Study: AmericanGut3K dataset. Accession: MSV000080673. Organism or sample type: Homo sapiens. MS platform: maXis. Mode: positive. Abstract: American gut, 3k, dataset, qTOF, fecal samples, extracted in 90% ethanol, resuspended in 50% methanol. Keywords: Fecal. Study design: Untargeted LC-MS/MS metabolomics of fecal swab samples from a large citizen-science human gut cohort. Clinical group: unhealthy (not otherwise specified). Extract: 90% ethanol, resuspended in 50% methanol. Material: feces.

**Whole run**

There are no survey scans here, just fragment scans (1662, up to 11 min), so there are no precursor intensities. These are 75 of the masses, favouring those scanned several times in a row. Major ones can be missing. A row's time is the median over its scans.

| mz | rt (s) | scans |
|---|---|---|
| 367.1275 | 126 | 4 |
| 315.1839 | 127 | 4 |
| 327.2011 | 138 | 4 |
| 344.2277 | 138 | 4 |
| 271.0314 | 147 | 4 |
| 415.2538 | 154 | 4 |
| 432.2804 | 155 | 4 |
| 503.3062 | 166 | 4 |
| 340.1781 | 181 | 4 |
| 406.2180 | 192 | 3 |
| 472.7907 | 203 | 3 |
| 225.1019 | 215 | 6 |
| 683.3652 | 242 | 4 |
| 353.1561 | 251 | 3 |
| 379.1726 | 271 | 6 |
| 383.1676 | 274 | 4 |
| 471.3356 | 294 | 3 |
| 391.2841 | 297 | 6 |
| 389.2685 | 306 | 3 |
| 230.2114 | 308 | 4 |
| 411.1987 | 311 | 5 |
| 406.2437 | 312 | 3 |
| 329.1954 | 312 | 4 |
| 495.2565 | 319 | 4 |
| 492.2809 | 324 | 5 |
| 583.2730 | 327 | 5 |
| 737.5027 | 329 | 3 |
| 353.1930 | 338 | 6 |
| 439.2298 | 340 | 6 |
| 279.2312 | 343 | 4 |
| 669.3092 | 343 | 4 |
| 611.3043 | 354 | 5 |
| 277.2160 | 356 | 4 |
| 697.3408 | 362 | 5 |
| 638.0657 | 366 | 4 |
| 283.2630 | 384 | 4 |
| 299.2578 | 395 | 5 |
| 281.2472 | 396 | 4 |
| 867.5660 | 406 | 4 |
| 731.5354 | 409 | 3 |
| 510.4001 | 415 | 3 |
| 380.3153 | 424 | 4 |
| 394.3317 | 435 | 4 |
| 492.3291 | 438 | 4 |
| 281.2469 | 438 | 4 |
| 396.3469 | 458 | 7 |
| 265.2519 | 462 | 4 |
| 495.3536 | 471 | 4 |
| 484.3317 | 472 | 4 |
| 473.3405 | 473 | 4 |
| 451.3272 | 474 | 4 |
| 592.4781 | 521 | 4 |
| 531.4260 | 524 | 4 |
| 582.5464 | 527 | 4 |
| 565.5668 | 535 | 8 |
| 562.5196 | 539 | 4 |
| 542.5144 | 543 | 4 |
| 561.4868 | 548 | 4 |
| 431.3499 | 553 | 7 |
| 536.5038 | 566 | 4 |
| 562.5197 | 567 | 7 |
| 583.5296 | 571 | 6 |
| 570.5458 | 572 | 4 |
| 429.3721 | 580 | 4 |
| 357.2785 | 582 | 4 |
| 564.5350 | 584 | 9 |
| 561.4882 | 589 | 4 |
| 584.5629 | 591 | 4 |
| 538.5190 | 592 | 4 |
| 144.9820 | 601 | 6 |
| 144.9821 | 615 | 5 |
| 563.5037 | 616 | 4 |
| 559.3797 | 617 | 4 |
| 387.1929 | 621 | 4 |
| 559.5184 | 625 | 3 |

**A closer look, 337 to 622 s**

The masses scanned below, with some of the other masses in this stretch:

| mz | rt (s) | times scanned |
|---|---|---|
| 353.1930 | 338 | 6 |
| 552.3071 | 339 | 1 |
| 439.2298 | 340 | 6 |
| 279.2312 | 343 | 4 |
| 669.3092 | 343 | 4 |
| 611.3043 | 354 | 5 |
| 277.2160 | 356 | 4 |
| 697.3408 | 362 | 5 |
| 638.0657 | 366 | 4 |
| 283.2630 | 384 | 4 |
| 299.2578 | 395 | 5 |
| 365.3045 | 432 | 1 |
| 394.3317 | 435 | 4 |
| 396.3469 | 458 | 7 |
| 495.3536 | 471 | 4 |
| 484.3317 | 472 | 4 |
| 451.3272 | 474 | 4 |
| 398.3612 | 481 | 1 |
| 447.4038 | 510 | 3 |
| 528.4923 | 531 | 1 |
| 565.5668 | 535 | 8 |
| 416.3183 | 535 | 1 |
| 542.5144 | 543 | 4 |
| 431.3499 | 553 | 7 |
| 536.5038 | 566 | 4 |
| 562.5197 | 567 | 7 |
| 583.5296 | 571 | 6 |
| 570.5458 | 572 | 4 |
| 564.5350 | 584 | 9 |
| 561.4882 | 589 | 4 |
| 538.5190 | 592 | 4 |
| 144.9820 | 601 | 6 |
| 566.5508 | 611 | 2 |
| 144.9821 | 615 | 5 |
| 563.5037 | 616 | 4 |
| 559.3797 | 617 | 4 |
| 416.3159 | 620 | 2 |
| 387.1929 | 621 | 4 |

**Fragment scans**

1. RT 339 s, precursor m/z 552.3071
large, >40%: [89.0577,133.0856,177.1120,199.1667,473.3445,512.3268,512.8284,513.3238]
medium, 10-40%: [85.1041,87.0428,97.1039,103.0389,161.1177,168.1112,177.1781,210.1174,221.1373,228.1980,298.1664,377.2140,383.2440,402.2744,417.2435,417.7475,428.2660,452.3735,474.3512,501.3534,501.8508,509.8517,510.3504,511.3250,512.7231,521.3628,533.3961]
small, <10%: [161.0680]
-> By mass alone: 133.0856 C6H13O3+, 103.0389 C4H7O3+. Possible markers: 133.0856 (polyethylene glycol unit).

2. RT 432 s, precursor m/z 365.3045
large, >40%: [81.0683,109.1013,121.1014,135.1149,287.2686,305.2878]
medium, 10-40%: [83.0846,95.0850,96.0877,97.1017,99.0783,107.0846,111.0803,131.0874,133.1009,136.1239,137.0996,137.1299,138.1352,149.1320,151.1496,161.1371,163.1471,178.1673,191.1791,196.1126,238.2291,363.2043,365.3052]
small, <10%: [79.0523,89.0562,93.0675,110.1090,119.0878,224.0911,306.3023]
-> Ion formula C23H41O3+; adduct and structure open. Confidence 0.99.
Annotated peaks:
  m/z 365.3052 precursor
  m/z 191.1791 C14H23+
  m/z 163.1471 C12H19+
  m/z 149.1320 C11H17+
  m/z 133.1009 C10H13+
  m/z 121.1014 C9H13+
  m/z 111.0803 C7H11O+
  m/z 109.1013 C8H13+
  m/z 107.0846 C8H11+
  m/z 97.1017 C7H13+
  m/z 95.0850 C7H11+
  m/z 83.0846 C6H11+

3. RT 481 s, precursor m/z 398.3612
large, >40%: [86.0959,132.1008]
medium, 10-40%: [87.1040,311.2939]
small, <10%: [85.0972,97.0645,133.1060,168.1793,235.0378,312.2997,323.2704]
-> Level 2: C24H47NO3 | [M+H]+ | CCCCCCCCCCCCCCCCCC(=O)NC(CC(C)C)C(=O)O Chain, branch and double-bond positions are not determined.
Annotated peaks:
  m/z 132.1008 C6H14NO2+
  m/z 86.0959 C5H12N+

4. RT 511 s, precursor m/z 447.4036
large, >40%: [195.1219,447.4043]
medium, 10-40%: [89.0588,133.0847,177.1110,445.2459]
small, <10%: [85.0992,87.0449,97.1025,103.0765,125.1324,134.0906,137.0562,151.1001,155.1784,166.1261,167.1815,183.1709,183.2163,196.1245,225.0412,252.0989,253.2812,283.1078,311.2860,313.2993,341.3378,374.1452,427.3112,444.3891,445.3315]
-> Ion C26H55O5+, likely [M+H]+ of C26H54O5; structure open. Confidence 0.91.
Annotated peaks:
  m/z 447.4043 precursor
  m/z 195.1219 C8H19O5+
  m/z 155.1784 C11H23+
  m/z 125.1324 C9H17+
Ranked candidates for C26H54O5 [M+H]+:
  2-[2-[2-(2-octadecoxyethoxy)ethoxy]ethoxy]ethanol, CCCCCCCCCCCCCCCCCCOCCOCCOCCOCCO 49%
  something else 51%

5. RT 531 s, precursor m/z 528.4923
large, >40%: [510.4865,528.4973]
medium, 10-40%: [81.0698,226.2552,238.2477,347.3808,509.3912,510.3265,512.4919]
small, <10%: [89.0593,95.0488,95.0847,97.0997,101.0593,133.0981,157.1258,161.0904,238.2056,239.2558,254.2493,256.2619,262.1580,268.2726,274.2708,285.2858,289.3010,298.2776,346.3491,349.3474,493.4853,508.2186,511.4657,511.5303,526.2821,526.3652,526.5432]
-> By mass alone: 95.0847 C7H11+, 89.0593 C4H9O2+, 81.0698 C6H9+.

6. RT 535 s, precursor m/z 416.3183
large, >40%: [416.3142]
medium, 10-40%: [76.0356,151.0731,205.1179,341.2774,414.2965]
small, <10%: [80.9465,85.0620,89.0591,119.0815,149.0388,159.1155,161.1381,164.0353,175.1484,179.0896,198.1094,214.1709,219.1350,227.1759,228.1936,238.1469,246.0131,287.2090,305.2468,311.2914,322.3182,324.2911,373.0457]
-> By mass alone: 119.0815 C4H11N2O2+, 89.0591 C4H9O2+. Possible markers: 89.0591 (polyethylene glycol unit).

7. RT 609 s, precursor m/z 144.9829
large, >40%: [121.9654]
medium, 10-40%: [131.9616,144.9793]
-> Ion formula C5H2N2NaS+; adduct and structure open. This scan alone may not settle the call. Some main peaks are unassigned, so the spectrum may be mixed.

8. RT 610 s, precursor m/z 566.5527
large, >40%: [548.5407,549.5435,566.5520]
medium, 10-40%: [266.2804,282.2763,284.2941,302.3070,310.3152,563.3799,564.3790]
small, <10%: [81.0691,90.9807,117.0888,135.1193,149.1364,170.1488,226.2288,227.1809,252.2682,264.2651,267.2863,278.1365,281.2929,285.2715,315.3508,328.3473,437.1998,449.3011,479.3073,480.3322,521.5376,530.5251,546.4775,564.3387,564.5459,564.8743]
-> Ion formula C36H72NO3+; adduct and structure open. This scan alone may not settle the call.

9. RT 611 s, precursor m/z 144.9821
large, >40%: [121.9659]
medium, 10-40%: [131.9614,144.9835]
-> Reads as inorganic or metal-containing ion. Confidence 0.80.

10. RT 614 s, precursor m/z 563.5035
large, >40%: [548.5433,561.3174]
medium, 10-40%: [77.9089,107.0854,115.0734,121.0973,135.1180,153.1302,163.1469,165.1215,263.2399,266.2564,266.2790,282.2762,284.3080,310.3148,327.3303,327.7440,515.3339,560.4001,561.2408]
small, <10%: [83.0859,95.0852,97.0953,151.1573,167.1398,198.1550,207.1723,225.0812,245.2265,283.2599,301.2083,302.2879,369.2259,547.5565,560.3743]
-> Tentative composition C36H67O4+. Some main peaks are unassigned, so the spectrum may be mixed.

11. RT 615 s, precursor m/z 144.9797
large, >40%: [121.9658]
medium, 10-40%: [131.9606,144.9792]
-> Reads as inorganic or metal-containing ion. Confidence 0.65.

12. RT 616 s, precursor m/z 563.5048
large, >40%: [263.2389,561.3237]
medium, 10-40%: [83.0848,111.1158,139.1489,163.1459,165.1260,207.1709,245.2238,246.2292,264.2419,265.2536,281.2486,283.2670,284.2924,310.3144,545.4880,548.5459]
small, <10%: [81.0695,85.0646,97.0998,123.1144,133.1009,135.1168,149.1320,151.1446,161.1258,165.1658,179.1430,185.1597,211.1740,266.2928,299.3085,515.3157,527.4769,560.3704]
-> Ion formula C36H67O4+; adduct and structure open. This scan alone may not settle the call.

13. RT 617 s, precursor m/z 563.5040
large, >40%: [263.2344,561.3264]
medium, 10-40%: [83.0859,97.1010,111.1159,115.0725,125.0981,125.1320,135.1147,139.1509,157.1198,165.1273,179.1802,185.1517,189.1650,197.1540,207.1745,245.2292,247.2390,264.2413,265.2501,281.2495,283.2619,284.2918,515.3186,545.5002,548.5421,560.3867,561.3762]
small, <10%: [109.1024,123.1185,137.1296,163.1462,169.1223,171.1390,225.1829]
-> Ion formula C36H67O4+; adduct and structure open. This scan alone may not settle the call. Some main peaks are unassigned, so the spectrum may be mixed.

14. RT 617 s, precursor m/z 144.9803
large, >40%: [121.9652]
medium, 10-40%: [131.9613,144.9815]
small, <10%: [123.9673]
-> Reads as inorganic or metal-containing ion. Confidence 0.80.

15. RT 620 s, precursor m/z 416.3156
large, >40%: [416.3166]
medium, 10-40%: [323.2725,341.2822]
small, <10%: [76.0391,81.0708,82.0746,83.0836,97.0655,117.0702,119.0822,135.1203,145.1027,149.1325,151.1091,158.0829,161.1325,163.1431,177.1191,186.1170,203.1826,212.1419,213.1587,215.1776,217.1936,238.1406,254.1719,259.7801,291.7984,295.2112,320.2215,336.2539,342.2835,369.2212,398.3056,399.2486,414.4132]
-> Ion formula C26H42NO3+; adduct and structure open. Confidence 1.00.
Annotated peaks:
  m/z 416.3166 precursor
  m/z 398.3056 C26H40NO2+ (loss of H2O)
  m/z 341.2822 C24H37O+ (loss of C2H5NO2)
  m/z 336.2539 C20H34NO3+ (loss of C6H8)
  m/z 323.2725 C24H35+ (loss of C2H7NO3)
  m/z 320.2215 C19H30NO3+ (loss of C7H12)
  m/z 217.1936 C16H25+
  m/z 212.1419 C15H18N+
  m/z 161.1325 C12H17+
  m/z 149.1325 C11H17+
  m/z 117.0702 C9H9+
  m/z 76.0391 C2H6NO2+

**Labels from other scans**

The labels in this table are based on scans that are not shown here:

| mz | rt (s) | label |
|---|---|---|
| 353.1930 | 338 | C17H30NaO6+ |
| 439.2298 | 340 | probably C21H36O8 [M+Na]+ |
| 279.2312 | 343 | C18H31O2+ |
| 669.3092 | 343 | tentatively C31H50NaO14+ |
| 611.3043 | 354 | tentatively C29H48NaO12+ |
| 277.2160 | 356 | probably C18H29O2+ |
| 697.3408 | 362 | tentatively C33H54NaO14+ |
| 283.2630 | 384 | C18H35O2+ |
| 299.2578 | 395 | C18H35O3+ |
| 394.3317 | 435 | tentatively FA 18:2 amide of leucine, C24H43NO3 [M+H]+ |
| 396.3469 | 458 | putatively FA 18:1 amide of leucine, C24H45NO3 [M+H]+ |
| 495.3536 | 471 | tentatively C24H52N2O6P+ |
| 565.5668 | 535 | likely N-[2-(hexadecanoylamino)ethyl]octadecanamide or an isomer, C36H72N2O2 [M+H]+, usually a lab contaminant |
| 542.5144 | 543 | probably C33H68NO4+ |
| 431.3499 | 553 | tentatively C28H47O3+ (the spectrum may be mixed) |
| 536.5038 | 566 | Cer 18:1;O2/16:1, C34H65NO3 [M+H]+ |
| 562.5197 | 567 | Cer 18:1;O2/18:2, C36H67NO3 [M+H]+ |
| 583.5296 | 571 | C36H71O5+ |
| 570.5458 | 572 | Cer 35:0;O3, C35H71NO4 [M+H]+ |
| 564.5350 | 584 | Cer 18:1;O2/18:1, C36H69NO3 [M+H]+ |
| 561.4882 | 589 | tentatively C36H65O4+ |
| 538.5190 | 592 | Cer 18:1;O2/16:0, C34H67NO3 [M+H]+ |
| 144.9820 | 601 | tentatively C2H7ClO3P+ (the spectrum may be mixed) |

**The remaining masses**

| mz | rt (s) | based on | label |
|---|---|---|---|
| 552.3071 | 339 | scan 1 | unassigned |
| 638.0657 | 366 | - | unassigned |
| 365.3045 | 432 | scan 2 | C23H41O3+ |
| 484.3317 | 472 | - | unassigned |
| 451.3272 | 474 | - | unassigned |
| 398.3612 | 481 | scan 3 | putatively CCCCCCCCCCCCCCCCCC(=O)NC(CC(C)C)C(=O)O or an isomer, C24H47NO3 [M+H]+ |
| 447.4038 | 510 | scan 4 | probably C26H54O5 [M+H]+ |
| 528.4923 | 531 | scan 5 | unassigned |
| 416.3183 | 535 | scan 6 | unassigned |
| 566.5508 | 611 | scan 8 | probably C36H72NO3+ |
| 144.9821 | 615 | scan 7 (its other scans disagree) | probably C5H2N2NaS+ (the spectrum may be mixed) |
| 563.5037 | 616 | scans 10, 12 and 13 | tentatively C36H67O4+ (the spectrum may be mixed) |
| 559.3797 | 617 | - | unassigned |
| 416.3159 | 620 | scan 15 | C26H42NO3+ |
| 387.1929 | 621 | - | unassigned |